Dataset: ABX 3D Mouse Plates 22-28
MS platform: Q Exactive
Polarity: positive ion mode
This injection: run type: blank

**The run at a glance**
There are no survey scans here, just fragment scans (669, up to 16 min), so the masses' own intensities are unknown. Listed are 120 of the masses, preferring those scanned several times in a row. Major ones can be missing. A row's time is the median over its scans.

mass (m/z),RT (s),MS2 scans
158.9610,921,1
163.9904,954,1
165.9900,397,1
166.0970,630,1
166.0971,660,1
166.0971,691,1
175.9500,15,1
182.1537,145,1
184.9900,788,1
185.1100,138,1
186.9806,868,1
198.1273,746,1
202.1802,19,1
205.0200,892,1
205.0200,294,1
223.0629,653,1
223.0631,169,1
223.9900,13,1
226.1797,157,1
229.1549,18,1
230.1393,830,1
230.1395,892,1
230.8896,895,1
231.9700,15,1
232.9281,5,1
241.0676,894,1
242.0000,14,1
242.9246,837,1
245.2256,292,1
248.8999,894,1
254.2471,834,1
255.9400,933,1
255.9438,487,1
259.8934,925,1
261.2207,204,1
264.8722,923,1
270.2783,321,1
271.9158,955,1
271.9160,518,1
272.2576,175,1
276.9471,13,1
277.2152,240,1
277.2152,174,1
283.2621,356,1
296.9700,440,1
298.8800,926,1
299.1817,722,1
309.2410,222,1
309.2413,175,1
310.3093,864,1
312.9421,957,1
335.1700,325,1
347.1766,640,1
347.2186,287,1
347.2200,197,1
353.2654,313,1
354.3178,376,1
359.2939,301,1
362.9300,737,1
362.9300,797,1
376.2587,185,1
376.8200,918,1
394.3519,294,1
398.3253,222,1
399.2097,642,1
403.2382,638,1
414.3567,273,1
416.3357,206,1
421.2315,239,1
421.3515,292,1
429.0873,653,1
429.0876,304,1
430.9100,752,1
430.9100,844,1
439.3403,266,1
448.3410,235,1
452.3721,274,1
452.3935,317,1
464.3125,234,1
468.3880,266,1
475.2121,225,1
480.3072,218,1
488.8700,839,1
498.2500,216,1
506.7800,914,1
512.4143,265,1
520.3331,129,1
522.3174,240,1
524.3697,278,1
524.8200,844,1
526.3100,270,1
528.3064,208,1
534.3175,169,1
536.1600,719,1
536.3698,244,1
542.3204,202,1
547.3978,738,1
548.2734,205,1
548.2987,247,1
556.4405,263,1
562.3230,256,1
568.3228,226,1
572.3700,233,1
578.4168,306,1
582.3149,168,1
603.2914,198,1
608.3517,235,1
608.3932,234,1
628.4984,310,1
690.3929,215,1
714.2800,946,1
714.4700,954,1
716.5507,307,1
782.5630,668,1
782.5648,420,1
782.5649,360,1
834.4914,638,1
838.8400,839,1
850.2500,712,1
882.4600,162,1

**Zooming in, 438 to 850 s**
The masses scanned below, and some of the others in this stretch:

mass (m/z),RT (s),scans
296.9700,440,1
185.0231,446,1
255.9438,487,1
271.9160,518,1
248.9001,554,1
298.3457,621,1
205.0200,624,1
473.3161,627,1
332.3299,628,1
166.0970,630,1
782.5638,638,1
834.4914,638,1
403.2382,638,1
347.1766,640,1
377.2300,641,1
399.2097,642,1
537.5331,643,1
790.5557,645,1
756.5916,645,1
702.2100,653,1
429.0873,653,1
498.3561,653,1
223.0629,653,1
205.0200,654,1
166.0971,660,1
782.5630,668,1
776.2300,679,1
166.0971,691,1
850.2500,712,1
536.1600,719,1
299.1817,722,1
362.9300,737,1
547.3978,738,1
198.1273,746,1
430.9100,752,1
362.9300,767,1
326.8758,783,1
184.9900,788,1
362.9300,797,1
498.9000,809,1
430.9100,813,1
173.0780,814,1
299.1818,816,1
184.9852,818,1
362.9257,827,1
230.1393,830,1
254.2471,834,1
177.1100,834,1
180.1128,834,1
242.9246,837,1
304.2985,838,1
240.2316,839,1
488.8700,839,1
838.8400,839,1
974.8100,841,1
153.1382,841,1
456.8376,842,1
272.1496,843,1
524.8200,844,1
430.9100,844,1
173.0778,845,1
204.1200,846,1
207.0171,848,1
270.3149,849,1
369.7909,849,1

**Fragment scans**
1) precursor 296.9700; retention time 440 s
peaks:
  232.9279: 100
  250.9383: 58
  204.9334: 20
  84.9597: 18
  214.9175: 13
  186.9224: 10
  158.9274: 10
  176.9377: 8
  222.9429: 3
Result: Likely inorganic or metal-containing ion.

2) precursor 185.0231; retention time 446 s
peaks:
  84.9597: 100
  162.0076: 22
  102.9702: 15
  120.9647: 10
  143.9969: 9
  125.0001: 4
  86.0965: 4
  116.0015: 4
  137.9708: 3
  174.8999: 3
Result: Likely calcium adduct ion: CaC5H9N2O3+.

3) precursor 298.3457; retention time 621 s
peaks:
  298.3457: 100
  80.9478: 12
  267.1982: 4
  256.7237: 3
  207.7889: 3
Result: Best ion formula, uncertain: C20H44N+.

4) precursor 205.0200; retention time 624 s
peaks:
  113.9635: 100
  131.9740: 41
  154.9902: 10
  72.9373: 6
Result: Likely inorganic or metal-containing ion.

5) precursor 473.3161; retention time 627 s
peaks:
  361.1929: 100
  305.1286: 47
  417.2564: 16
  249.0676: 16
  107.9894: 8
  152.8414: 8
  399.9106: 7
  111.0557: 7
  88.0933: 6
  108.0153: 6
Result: Ion C29H46O3P+, likely [M+H]+ of C29H45O3P; structure open. Class: Benzene and substituted derivatives.
Annotated peaks: 249.0676: C13H14O3P+; 305.1286: C17H22O3P+; 361.1929: C21H30O3P+; 417.2564: C25H38O3P+ (loss of C4H8)
Candidates for C29H45O3P [M+H]+, with the chance of each: CC(C)(C)c1ccc(OP(C)(=O)Oc2ccc(C(C)(C)C)cc2C(C)(C)C)c(C(C)(C)C)c1, p=0.25; bis(2,4-ditert-butylphenyl) methyl phosphite, COP(Oc1ccc(C(C)(C)C)cc1C(C)(C)C)Oc1ccc(C(C)(C)C)cc1C(C)(C)C, p=0.14; Cc1cc(C(C)(C)C)c(OP(O)Oc2ccc(C(C)(C)C)cc2C(C)(C)C)c(C(C)(C)C)c1, p=0.11; none of these, p=0.50

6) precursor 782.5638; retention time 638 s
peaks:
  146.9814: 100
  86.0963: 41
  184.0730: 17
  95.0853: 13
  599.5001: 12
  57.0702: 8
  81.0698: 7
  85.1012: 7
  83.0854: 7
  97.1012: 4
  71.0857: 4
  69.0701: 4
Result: Best ion formula, uncertain: C42H82NNaO8P+.
Annotated peaks: 57.0702: C4H9+; 81.0698: C6H9+; 83.0854: C6H11+; 85.1012: C6H13+; 86.0963: C5H12N+; 95.0853: C7H11+; 146.9814: C2H5NaO4P+

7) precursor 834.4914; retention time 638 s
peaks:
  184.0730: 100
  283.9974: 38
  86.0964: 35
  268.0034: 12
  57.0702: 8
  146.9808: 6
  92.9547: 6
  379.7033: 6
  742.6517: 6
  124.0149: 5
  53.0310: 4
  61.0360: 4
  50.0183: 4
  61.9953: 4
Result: Low-mass fragments fit 86.0964 C5H12N+, 57.0702 C4H9+.

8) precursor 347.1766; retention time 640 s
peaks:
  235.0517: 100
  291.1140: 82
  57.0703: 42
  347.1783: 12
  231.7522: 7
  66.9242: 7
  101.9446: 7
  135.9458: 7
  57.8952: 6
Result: Ion C20H28O3P+, likely [M+H]+ of C20H27O3P; structure open. Class: Benzene and substituted derivatives.
Annotated peaks: 57.0703: C4H9+; 235.0517: C12H12O3P+; 291.1140: C16H20O3P+ (loss of C4H8); 347.1783: C20H28O3P+ (precursor)
Candidates for C20H27O3P [M+H]+, with the chance of each: CC(C)(C)c1ccc(O[PH](=O)Oc2ccc(C(C)(C)C)cc2)cc1 (in silico), p=0.11; bis(4-butan-2-ylphenyl) hydrogen phosphite, CCC(C)c1ccc(OP(O)Oc2ccc(C(C)CC)cc2)cc1, p=0.06; bis(3-tert-butylphenyl) hydrogen phosphite, CC(C)(C)c1cccc(OP(O)Oc2cccc(C(C)(C)C)c2)c1, p=0.04; CC(C)(C)c1ccccc1O[PH](=O)Oc1ccccc1C(C)(C)C (in silico), p=0.03; (4-tert-butylphenoxy)-(4-tert-butylphenyl)phosphinic acid, CC(C)(C)c1ccc(OP(=O)(O)c2ccc(C(C)(C)C)cc2)cc1, p=0.03; none of these, p=0.73

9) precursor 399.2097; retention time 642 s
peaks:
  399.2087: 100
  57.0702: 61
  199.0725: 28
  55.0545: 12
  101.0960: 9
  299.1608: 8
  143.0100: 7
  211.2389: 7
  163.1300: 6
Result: Low-mass fragments fit 101.0960 C6H13O+, 57.0702 C4H9+, 55.0545 C4H7+.

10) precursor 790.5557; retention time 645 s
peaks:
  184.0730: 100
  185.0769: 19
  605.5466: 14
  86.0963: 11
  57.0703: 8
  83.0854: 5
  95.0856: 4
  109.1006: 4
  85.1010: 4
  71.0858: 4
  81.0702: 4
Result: Ion C42H81NO10P+, likely [M+H]+ of C42H80NO10P; structure open. Class: Glycerophospholipids.
Annotated peaks: 57.0703: C4H9+; 83.0854: C6H11+; 86.0963: C5H12N+; 95.0856: C7H11+; 184.0730: C5H15NO4P+

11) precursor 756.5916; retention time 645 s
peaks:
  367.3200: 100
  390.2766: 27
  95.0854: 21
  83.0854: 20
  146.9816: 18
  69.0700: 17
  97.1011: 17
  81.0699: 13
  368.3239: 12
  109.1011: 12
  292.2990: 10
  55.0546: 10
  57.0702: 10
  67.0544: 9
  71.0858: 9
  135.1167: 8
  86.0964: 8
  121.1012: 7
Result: Ion C43H83NO7P+, likely [M+H]+ of C43H82NO7P; structure open. Class: Glycerophospholipids.
Annotated peaks: 55.0546: C4H7+; 57.0702: C4H9+; 67.0544: C5H7+; 69.0700: C5H9+; 71.0858: C5H11+; 81.0699: C6H9+; 83.0854: C6H11+; 86.0964: C5H12N+; 95.0854: C7H11+; 97.1011: C7H13+; 109.1011: C8H13+; 121.1012: C9H13+; 135.1167: C10H15+; 292.2990: C20H38N+; 367.3200: C23H43O3+; 390.2766: C20H41NO4P+

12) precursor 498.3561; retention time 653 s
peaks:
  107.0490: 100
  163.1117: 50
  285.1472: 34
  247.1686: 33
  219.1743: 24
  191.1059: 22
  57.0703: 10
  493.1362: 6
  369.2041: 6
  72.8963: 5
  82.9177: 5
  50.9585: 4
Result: Ion C31H48NO4+, likely [M+NH4]+ of C31H44O4; structure open.
Annotated peaks: 57.0703: C4H9+; 107.0490: C7H7O+; 163.1117: C11H15O+; 191.1059: C12H15O2+; 219.1743: C15H23O+; 247.1686: C16H23O2+; 285.1472: C18H21O3+; 369.2041: C23H29O4+

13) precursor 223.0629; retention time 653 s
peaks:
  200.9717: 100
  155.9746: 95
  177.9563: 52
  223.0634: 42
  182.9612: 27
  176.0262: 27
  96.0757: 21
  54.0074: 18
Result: Likely inorganic or metal-containing ion.

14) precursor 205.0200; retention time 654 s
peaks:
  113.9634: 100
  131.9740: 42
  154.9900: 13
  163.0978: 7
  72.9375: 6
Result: Likely inorganic or metal-containing ion.

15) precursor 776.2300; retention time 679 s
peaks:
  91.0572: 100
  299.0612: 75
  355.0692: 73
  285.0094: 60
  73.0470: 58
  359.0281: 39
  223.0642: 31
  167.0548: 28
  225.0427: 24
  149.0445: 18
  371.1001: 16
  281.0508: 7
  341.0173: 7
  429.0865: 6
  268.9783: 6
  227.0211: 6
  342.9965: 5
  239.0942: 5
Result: Likely siloxane background ion.

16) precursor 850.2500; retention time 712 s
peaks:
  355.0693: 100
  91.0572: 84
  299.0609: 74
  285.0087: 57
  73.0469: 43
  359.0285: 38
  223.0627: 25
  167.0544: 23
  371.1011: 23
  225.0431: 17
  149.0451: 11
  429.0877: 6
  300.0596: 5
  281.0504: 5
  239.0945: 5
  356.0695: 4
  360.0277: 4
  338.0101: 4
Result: Likely siloxane background ion.

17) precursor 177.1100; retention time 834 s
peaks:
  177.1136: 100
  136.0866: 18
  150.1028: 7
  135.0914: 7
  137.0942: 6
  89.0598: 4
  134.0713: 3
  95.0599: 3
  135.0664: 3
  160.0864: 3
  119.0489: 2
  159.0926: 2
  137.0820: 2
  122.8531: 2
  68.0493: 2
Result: Composition C9H13N4+; not identified further.
Annotated peaks: 68.0493: C4H6N+; 95.0599: C5H7N2+ (loss of C4H6N2); 134.0713: C7H8N3+ (loss of C2H5N); 135.0664: C6H7N4+ (loss of C3H6); 135.0914: C8H11N2+ (loss of CH2N2); 136.0866: C7H10N3+ (loss of C2H3N); 137.0820: C6H9N4+ (loss of C3H4); 137.0942: C7H11N3+•; 150.1028: C8H12N3+ (loss of HCN); 160.0864: C9H10N3+ (loss of NH3); 177.1136: C9H13N4+ (precursor)

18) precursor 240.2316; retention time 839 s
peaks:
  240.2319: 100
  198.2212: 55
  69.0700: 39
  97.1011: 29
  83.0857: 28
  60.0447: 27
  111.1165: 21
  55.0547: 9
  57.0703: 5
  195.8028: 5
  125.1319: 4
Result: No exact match. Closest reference: N-(10-hydroxy-10-methylundecyl)acetamide, CC(=O)NCCCCCCCCCC(C)(C)O ([M+H-H2O]+ 226.2165), shifted by +14.0157 (+CH2). That gives C15H30NO+. Most simply one more CH2 (methylated form or homolog), position undetermined. The formula is firmer than the structure.
Annotated peaks: 55.0547: C4H7+; 57.0703: C4H9+; 60.0447: C2H6NO+; 69.0700: C5H9+; 83.0857: C6H11+; 97.1011: C7H13+; 111.1165: C8H15+; 125.1319: C9H17+; 198.2212: C13H28N+ (loss of C2H2O); 240.2319: C15H30NO+ (precursor)

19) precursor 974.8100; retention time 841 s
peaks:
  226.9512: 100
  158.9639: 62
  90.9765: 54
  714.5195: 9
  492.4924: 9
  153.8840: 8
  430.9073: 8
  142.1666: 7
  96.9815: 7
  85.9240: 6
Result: Likely salt cluster ion.

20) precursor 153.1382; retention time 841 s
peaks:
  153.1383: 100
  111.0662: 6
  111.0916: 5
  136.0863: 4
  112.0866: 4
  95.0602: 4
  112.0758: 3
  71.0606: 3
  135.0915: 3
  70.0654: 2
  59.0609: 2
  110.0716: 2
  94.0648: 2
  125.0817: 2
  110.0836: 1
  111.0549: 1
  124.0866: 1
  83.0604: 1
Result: Composition C9H17N2+; not identified further.

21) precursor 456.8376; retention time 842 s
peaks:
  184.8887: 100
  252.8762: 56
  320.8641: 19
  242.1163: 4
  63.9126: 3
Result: Likely inorganic or metal-containing ion.

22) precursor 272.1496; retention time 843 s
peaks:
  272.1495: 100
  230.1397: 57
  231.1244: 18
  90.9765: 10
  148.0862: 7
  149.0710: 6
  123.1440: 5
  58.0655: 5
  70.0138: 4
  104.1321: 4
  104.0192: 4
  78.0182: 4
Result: Mass differences fit C2H2O to 230.1397. Low-mass fragments fit 148.0862 C8H10N3+, 58.0655 C3H8N+. Candidate ion formulas, none certain: C14H18N5O+ 0.44.

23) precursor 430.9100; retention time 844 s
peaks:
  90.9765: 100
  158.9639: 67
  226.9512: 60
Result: Likely salt cluster ion.

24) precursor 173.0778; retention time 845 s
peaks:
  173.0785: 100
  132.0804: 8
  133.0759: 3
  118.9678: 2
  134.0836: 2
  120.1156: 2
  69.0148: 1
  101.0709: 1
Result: Likely inorganic or metal-containing ion. A better scan would help confirm this.

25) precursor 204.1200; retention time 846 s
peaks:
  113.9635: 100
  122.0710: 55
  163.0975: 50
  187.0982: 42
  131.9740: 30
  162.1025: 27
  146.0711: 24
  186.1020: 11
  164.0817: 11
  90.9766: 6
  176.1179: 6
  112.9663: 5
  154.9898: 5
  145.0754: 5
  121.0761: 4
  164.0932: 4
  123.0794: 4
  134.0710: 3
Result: Low-mass fragments fit 122.0710 C6H8N3+.

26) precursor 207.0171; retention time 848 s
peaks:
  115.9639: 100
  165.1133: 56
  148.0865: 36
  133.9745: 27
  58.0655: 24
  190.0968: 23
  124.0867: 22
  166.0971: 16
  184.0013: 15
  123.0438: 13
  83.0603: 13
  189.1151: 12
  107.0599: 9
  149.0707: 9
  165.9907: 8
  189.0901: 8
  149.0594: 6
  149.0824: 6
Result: Low-mass fragments fit 83.0603 C4H7N2+, 58.0655 C3H8N+.

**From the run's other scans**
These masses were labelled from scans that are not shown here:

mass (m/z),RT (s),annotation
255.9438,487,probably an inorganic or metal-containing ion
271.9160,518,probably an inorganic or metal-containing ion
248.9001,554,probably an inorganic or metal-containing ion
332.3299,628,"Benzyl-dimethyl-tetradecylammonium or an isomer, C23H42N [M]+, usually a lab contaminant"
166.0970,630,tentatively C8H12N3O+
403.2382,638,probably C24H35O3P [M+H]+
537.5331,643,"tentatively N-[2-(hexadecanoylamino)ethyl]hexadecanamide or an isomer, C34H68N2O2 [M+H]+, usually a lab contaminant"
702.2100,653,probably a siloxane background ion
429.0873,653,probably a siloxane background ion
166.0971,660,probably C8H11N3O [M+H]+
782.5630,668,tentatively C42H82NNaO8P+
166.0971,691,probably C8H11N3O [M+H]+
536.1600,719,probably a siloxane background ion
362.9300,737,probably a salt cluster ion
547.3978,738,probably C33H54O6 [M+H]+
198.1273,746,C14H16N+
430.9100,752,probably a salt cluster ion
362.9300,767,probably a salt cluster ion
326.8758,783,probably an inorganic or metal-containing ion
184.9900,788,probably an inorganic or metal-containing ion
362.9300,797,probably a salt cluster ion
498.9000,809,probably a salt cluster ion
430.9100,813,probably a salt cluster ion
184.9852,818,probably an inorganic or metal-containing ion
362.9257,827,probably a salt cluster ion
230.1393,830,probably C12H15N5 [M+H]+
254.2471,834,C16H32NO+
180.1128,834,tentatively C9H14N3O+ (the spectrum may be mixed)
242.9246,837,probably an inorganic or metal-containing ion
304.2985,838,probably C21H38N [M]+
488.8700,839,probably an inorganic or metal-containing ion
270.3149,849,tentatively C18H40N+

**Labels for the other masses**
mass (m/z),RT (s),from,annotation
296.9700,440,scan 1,probably an inorganic or metal-containing ion
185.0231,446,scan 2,probably a calcium adduct ion
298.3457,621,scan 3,tentatively C20H44N+
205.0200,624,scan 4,probably an inorganic or metal-containing ion
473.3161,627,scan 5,probably C29H45O3P [M+H]+
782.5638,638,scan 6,tentatively C42H82NNaO8P+
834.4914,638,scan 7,unassigned
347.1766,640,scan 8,probably C20H27O3P [M+H]+
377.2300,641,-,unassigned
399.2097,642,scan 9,unassigned
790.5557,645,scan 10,probably C42H80NO10P [M+H]+
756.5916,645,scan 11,probably C43H82NO7P [M+H]+
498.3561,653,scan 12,probably C31H44O4 [M+NH4]+
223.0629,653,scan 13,probably an inorganic or metal-containing ion
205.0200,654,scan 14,probably an inorganic or metal-containing ion
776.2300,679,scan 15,probably a siloxane background ion
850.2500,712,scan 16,probably a siloxane background ion
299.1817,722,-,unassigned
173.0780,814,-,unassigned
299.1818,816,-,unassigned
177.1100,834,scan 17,C9H13N4+
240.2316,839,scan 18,C15H30NO+
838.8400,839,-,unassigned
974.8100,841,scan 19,probably a salt cluster ion
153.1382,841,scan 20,probably C9H17N2+
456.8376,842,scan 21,probably an inorganic or metal-containing ion
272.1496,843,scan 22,unassigned
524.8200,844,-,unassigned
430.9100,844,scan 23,probably a salt cluster ion
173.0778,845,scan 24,probably an inorganic or metal-containing ion
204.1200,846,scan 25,unassigned
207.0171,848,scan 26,unassigned
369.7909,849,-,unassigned